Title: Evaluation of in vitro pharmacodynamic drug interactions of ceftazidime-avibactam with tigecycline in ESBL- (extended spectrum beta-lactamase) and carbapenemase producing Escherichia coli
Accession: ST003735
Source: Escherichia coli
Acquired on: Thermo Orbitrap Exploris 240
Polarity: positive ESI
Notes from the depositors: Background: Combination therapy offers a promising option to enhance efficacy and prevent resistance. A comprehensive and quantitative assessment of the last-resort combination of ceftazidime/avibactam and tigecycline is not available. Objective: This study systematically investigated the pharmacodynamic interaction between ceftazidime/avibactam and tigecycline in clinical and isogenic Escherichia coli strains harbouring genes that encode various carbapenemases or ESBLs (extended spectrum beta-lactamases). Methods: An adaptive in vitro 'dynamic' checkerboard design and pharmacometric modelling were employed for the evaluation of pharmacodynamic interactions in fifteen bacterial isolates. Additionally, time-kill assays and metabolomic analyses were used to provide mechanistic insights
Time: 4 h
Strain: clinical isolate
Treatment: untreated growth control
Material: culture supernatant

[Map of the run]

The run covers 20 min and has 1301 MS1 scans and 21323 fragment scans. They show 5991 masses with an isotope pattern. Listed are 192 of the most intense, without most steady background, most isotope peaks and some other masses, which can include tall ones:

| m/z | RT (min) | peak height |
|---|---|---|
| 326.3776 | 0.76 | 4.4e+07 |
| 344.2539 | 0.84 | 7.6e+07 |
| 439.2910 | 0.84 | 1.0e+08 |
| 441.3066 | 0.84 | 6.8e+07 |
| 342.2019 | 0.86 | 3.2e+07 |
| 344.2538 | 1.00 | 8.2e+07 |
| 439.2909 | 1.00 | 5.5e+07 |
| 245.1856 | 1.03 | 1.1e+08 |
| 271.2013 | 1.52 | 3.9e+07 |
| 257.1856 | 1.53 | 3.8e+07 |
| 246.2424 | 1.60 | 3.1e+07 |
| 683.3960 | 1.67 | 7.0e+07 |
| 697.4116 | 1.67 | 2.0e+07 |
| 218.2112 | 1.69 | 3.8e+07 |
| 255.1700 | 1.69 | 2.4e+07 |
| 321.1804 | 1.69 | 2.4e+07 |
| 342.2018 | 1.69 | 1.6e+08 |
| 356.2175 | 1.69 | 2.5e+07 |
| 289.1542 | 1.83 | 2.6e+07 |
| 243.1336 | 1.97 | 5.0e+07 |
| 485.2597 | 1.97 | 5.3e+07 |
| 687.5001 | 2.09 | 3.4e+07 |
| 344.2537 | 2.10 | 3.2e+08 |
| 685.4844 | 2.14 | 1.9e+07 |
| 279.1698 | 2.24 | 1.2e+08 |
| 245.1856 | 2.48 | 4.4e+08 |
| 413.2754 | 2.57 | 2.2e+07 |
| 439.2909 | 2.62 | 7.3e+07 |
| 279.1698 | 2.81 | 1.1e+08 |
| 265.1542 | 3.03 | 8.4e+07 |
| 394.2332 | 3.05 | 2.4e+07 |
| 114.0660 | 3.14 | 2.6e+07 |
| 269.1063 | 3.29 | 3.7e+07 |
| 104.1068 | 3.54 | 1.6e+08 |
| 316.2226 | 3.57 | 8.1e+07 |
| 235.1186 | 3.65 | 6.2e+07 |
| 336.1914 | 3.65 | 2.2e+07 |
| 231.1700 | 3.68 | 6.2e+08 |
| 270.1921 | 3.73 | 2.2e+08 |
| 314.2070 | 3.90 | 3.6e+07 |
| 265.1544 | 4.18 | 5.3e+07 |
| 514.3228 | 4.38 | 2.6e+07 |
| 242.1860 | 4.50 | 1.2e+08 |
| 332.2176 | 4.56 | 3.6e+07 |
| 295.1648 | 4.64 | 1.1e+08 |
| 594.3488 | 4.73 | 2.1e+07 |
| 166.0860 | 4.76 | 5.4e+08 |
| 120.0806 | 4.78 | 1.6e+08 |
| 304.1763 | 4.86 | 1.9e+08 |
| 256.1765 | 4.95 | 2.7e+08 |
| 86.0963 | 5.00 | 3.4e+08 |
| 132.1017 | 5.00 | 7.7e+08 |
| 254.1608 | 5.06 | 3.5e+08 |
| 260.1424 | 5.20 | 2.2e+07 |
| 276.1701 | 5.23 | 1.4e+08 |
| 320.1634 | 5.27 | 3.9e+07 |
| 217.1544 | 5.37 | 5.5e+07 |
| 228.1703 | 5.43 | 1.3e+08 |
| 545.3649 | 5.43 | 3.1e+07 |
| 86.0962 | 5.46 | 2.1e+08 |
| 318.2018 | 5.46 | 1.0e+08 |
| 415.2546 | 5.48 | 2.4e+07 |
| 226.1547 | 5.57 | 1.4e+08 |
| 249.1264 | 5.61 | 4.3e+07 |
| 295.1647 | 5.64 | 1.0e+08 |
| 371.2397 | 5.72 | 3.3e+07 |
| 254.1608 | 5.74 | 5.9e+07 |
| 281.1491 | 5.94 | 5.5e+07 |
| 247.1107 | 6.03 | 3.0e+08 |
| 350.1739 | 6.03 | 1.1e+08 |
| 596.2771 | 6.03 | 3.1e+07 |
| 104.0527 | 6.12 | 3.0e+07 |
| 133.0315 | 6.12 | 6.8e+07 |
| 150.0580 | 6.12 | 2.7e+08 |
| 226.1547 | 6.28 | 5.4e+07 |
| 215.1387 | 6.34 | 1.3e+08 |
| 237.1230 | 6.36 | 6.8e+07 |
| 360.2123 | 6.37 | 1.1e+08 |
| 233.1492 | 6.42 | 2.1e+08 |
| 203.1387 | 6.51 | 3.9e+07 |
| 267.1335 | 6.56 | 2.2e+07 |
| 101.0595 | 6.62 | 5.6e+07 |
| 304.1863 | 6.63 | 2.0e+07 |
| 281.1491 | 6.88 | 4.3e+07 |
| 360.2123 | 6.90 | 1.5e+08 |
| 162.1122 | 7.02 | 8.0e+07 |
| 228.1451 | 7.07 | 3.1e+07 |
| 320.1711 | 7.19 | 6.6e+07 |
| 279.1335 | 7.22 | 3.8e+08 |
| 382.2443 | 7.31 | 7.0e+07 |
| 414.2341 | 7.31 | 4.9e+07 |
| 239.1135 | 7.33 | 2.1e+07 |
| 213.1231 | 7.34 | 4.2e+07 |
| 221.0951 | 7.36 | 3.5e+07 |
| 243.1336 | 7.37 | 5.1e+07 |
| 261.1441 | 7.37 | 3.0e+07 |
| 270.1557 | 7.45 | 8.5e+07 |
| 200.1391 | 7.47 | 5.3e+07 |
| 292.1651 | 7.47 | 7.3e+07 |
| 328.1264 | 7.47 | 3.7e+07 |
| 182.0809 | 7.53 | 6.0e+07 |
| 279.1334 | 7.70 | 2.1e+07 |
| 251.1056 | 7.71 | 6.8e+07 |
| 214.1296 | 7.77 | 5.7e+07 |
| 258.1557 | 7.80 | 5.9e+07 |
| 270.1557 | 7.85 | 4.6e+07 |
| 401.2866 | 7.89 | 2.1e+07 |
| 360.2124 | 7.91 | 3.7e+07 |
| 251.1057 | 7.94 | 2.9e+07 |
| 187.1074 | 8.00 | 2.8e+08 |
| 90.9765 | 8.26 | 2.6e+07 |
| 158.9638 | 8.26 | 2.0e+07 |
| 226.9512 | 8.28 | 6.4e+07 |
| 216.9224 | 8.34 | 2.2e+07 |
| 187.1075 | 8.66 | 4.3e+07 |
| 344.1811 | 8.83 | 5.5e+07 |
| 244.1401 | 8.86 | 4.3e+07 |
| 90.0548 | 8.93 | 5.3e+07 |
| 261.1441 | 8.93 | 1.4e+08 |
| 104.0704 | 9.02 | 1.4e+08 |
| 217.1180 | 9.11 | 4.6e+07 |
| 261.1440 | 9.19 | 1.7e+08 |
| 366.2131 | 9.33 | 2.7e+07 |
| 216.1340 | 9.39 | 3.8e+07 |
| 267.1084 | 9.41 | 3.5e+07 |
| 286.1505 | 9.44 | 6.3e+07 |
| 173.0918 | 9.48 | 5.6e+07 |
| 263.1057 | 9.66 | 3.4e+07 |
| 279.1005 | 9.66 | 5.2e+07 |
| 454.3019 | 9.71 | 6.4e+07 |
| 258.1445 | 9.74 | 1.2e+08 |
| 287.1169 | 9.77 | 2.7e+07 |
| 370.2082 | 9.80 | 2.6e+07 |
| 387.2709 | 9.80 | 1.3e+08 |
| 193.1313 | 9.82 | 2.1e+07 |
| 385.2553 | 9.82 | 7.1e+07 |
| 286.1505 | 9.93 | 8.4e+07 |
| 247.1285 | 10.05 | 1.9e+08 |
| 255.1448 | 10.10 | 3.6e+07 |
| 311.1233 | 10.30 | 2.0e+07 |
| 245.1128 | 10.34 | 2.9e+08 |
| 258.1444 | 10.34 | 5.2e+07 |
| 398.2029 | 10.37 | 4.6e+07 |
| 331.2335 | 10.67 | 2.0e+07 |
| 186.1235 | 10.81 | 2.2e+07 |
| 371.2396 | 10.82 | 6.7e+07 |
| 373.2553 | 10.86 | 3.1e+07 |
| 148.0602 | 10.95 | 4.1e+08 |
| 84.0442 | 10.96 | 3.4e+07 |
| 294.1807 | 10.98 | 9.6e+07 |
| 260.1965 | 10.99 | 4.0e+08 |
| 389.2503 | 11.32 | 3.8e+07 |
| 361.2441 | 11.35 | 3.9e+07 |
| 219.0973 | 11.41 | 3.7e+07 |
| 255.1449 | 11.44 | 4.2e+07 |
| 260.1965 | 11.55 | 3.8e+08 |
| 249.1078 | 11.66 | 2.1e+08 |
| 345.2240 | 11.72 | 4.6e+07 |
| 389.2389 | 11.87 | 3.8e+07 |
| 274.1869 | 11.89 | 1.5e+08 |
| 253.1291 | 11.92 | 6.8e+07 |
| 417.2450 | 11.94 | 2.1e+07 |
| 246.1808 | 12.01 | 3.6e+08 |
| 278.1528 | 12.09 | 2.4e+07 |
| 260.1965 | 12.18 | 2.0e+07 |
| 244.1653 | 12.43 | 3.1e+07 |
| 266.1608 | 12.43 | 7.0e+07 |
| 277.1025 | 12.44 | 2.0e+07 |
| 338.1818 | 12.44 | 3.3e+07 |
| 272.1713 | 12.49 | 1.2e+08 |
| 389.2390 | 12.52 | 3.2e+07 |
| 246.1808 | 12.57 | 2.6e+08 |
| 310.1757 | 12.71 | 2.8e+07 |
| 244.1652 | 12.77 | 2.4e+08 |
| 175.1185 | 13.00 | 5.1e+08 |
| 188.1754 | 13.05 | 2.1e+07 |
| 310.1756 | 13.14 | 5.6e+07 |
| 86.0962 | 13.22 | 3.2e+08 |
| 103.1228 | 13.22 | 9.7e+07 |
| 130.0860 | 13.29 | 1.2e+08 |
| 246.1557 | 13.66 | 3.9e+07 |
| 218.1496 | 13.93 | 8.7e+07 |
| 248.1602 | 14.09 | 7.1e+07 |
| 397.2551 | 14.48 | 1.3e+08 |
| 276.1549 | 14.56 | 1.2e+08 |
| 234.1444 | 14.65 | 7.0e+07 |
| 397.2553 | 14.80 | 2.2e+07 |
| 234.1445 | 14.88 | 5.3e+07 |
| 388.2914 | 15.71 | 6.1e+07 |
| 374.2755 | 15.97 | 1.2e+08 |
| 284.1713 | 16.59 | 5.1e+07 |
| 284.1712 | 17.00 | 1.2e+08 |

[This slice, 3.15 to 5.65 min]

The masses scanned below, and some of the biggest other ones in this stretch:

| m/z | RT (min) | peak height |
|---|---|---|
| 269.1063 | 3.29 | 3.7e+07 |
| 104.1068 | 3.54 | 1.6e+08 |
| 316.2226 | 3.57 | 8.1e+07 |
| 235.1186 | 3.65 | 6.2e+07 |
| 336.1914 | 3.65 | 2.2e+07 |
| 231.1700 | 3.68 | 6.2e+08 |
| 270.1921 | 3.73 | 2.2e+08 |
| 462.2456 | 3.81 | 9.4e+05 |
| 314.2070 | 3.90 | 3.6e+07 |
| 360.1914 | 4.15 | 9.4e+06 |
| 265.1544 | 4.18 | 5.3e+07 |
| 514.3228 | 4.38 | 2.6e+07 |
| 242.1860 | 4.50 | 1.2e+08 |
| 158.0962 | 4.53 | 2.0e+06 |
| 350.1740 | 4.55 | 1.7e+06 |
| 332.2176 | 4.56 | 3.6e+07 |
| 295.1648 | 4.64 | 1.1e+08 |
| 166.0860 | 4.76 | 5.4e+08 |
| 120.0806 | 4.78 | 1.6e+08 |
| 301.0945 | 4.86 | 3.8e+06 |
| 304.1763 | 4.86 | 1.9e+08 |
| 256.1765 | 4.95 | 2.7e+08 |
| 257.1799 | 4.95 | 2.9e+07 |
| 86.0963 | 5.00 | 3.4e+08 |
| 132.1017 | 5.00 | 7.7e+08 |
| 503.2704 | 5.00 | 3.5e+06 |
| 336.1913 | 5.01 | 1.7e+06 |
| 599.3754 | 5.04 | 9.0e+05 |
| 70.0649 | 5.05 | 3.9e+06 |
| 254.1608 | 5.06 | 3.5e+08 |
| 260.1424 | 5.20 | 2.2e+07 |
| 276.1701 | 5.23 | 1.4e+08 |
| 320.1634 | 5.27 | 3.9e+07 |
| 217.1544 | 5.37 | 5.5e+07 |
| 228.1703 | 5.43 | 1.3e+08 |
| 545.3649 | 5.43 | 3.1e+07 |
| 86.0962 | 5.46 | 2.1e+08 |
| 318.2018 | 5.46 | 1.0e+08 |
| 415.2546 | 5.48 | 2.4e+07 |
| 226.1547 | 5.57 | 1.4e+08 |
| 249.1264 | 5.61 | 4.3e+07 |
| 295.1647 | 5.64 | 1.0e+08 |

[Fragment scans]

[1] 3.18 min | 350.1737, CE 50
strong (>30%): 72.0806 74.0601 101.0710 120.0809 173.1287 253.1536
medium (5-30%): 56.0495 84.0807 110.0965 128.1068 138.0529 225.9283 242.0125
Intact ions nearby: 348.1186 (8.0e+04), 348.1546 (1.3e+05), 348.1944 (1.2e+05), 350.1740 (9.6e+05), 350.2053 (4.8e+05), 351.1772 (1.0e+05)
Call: Best ion formula, uncertain: C14H28N3O5S+. Estimated probability 0.57.
Fragment ions: 253.1536 = C13H21N2O3+; 173.1287 = C8H17N2O2+; 128.1068 = C7H14NO+; 120.0809 = C8H10N+; 110.0965 = C7H12N+; 101.0710 = C4H9N2O+; 84.0807 = C5H10N+; 74.0601 = C3H8NO+; 72.0806 = C4H10N+; 56.0495 = C3H6N+

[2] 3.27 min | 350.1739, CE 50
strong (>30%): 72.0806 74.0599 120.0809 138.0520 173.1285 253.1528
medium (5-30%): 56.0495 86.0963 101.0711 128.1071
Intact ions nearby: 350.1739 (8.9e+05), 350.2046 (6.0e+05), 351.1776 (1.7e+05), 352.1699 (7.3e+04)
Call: Best ion formula, uncertain: C14H28N3O5S+. Estimated probability 0.57.
Fragment ions: 173.1285 = C8H17N2O2+; 128.1071 = C7H14NO+; 120.0809 = C8H10N+; 101.0711 = C4H9N2O+; 86.0963 = C5H12N+; 74.0599 = C3H8NO+; 72.0806 = C4H10N+; 56.0495 = C3H6N+

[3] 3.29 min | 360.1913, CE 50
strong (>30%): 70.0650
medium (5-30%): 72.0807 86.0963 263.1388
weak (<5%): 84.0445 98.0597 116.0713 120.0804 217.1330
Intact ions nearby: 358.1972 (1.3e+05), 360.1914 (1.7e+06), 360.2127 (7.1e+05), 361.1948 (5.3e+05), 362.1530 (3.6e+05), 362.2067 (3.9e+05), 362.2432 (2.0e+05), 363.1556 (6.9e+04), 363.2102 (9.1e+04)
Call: Likely Pro-Pro-Phe, O=C(O)C(Cc1ccccc1)NC(=O)C1CCCN1C(=O)C1CCCN1 or a close isomer (C19H25N3O4, [M+H]+). Estimated probability 0.73. Class: Polypeptides.
Fragment ions: 263.1388 = C14H19N2O3+ loss of C5H7NO; 98.0597 = C5H8NO+; 86.0963 = C5H12N+; 72.0807 = C4H10N+; 70.0650 = C4H8N+

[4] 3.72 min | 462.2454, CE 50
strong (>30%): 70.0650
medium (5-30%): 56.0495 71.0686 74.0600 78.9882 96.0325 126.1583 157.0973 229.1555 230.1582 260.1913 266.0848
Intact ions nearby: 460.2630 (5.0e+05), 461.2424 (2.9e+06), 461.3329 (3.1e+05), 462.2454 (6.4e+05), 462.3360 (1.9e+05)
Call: Ion C20H37N4O6S+, likely [M+H]+ of C20H36N4O6S; structure open. Estimated probability 0.87. Class: Carboxylic acids and derivatives. The selected precursor is its M+1 isotope peak.

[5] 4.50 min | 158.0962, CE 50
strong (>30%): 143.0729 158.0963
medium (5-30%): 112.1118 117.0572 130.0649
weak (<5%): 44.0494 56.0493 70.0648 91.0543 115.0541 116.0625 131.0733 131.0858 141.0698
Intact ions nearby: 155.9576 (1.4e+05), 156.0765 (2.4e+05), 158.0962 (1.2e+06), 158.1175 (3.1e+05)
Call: Ion C11H12N+, likely [M+H]+ of C11H11N; structure open. Estimated probability 0.87.
Fragment ions: 158.0963 = C11H12N+ precursor; 143.0729 = C10H9N+•; 130.0649 = C9H8N+ loss of C2H4; 115.0541 = C9H7+ loss of C2H5N; 56.0493 = C3H6N+

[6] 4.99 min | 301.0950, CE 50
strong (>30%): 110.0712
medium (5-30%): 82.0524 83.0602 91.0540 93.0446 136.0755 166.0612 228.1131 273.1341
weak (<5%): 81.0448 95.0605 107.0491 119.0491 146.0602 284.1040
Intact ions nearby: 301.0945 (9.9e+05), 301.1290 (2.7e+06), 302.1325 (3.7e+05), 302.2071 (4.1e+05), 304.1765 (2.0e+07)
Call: By mass alone: 136.0755 C8H10NO+, 110.0712 C5H8N3+, 93.0446 C5H5N2+, 91.0540 C7H7+, 83.0602 C4H7N2+. The spectrum may be mixed.

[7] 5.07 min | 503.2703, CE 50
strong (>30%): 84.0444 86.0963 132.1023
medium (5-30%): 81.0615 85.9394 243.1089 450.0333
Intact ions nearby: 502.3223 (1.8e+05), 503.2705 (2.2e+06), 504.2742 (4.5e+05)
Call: Best ion formula, uncertain: C22H39N4O9+. Estimated probability 0.74.
Fragment ions: 243.1089 = C9H15N4O4+; 132.1023 = C6H14NO2+; 86.0963 = C5H12N+; 84.0444 = C4H6NO+

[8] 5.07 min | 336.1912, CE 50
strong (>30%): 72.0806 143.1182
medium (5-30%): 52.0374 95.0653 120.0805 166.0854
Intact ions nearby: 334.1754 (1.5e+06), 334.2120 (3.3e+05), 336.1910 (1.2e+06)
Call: Ion C17H26N3O4+, likely [M+H]+ of C17H25N3O4; structure open. Estimated probability 0.99. Class: Polypeptides.
Ranked candidates for C17H25N3O4 [M+H]+: Ala-Val-Phe, CC(N)C(=O)NC(C(=O)NC(Cc1ccccc1)C(=O)O)C(C)C 24%; Val-Ala-Phe, CC(NC(=O)C(N)C(C)C)C(=O)NC(Cc1ccccc1)C(=O)O 22%; something else 54%
Fragment ions: 166.0854 = C9H12NO2+; 143.1182 = C7H15N2O+; 120.0805 = C8H10N+; 72.0806 = C4H10N+

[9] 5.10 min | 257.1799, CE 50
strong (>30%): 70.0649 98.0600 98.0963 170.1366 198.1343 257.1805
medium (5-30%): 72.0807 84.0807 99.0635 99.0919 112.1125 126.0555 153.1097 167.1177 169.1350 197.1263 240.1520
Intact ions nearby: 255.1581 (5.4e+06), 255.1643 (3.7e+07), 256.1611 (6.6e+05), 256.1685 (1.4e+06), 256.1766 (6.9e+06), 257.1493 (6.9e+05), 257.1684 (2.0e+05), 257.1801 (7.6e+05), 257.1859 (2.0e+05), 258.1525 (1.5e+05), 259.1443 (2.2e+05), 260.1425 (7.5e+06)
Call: Ion C11H22N5O2+, likely [M+H]+ of C11H21N5O2; structure open. The selected precursor is its M+1 isotope peak. Estimated probability 0.72. The spectrum may be mixed.

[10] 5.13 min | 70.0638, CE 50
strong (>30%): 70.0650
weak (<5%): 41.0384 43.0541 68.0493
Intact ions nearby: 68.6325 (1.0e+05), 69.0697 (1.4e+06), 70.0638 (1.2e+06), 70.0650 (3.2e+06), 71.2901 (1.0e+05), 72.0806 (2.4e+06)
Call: Best ion formula, uncertain: C4H8N+. Estimated probability 0.88.
Fragment ions: 70.0650 = C4H8N+ precursor; 43.0541 = C3H7+ loss of HCN; 41.0384 = C3H5+ loss of CH3N

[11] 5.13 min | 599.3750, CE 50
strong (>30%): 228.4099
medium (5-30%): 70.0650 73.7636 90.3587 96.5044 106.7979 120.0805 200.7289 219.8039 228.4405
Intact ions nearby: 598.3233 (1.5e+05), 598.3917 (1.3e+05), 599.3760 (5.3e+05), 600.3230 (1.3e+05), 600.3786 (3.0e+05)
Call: Best ion formula, uncertain: C28H51N6O8+. A better scan would help confirm this. Some main peaks are unassigned, so the spectrum may be mixed.

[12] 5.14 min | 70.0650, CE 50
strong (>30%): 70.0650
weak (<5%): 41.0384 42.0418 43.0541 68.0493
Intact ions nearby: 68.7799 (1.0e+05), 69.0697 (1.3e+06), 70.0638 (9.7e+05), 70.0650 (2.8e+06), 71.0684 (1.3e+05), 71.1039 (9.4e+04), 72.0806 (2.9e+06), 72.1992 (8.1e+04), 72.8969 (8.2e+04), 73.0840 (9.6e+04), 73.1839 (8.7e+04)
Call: The ion is C4H8N+. Estimated probability 0.99.
Fragment ions: 70.0650 = C4H8N+ precursor; 43.0541 = C3H7+ loss of HCN; 41.0384 = C3H5+ loss of CH3N

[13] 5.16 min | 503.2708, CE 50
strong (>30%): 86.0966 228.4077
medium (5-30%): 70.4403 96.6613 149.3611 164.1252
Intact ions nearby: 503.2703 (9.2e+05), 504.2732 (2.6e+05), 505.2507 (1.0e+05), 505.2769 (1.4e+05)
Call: Best ion formula, uncertain: C22H39N4O9+. A better scan would help confirm this. Some main peaks are unassigned, so the spectrum may be mixed.

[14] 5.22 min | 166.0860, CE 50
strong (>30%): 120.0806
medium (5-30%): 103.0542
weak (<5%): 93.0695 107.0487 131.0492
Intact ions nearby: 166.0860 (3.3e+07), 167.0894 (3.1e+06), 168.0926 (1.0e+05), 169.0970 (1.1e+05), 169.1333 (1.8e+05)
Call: Neutral formula C9H11NO2 ([M+H]+); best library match Phenylalanine, SMILES NC(Cc1ccccc1)C(=O)O. Compound class: Organic acids and derivatives / Carboxylic acids and derivatives.
Fragment ions: 131.0492 = C9H7O+ loss of H2O + NH3; 120.0806 = C8H10N+ loss of CH2O2; 107.0487 = C7H7O+ loss of C2H5NO; 103.0542 = C8H7+ loss of CH5NO2; 93.0695 = C7H9+ loss of C2H3NO2

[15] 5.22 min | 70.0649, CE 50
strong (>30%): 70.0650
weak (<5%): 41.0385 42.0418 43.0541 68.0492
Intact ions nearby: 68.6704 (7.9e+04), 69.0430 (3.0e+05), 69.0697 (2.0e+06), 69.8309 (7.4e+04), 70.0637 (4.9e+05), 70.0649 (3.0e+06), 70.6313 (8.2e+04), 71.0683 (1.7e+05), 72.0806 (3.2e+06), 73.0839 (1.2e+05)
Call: The ion is C4H8N+. Possibly formed in the source. Estimated probability 0.99.
Fragment ions: 70.0650 = C4H8N+ precursor; 43.0541 = C3H7+ loss of HCN; 41.0385 = C3H5+ loss of CH3N

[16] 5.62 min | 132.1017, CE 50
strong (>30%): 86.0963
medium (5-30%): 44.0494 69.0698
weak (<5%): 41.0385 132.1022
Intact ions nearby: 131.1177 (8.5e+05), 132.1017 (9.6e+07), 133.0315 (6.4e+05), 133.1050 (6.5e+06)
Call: [M+H]+ of C6H13NO2. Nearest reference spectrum Leucine, CC(C)CC(N)C(=O)O; the fit is partial, so an isomer is as likely. Ambiguous: Norleucine (CCCCC(N)C(=O)O) fits too. Class: Organic acids and derivatives > Carboxylic acids and derivatives.
Fragment ions: 132.1022 = C6H14NO2+ precursor; 86.0963 = C5H12N+ loss of CH2O2; 69.0698 = C5H9+ loss of CH5NO2; 44.0494 = C2H6N+ loss of C4H8O2; 41.0385 = C3H5+ loss of C3H9NO2

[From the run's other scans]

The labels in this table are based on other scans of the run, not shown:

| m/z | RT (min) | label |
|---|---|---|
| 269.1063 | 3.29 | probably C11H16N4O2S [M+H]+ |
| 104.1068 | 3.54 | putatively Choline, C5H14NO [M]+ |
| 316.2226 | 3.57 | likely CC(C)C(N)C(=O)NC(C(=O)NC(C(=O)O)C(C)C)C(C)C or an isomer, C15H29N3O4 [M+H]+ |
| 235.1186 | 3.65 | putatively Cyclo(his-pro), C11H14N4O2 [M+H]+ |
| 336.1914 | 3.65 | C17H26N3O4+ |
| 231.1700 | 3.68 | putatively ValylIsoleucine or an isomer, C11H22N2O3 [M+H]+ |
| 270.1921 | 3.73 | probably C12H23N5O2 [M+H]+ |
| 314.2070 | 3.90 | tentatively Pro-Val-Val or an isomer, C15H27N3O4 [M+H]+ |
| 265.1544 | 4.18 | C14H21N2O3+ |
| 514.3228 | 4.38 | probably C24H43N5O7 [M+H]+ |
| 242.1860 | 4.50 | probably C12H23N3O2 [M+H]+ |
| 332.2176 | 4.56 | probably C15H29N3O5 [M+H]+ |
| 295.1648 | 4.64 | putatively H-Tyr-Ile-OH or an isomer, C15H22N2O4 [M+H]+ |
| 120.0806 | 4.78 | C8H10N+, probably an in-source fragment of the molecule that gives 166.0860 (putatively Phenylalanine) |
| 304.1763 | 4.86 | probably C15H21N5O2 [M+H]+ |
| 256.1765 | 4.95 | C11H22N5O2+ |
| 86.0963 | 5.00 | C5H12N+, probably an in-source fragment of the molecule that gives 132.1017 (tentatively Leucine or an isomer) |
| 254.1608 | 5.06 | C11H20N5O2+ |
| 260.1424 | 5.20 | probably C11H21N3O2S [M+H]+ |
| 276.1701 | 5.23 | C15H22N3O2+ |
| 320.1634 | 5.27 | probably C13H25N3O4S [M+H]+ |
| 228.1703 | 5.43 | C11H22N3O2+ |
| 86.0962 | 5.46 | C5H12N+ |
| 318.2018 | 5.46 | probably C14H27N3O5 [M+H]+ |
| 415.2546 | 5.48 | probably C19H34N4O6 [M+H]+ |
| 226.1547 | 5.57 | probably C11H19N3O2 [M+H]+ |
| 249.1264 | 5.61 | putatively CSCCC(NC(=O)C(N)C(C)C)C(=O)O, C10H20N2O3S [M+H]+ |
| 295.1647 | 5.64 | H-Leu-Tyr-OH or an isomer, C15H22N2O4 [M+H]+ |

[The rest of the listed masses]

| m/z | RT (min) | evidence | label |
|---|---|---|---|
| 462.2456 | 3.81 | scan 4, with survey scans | probably an isotope peak of 461.2423 |
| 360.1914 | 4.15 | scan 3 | likely Pro-Pro-Phe or an isomer, C19H25N3O4 [M+H]+ |
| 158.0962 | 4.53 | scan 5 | probably C11H11N [M+H]+ |
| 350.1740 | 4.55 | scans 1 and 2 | tentatively C14H28N3O5S+ |
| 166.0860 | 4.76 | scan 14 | putatively Phenylalanine, C9H11NO2 [M+H]+ |
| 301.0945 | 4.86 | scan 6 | unknown |
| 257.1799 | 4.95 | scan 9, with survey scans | probably an isotope peak of 256.1765 |
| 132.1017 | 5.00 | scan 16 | tentatively Leucine or an isomer, C6H13NO2 [M+H]+ |
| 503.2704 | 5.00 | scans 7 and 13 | tentatively C22H39N4O9+ |
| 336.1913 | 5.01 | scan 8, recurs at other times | probably C17H25N3O4 [M+H]+ (perhaps background, or a peak's tail) |
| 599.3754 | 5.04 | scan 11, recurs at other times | tentatively C28H51N6O8+ (the spectrum may be mixed) (perhaps background, or a peak's tail) |
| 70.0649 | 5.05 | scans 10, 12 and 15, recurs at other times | tentatively C4H8N+ (perhaps background, or a peak's tail) |
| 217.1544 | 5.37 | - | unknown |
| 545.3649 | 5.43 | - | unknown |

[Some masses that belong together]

- At 4.76 min, 2 masses probably come from one molecule, putatively Phenylalanine (C9H11NO2): 166.0860 [M+H]+ and 120.0806 fragment.
- At 5.00 min, 2 masses probably come from one molecule, tentatively Leucine or an isomer (C6H13NO2): 132.1017 [M+H]+ and 86.0963 fragment.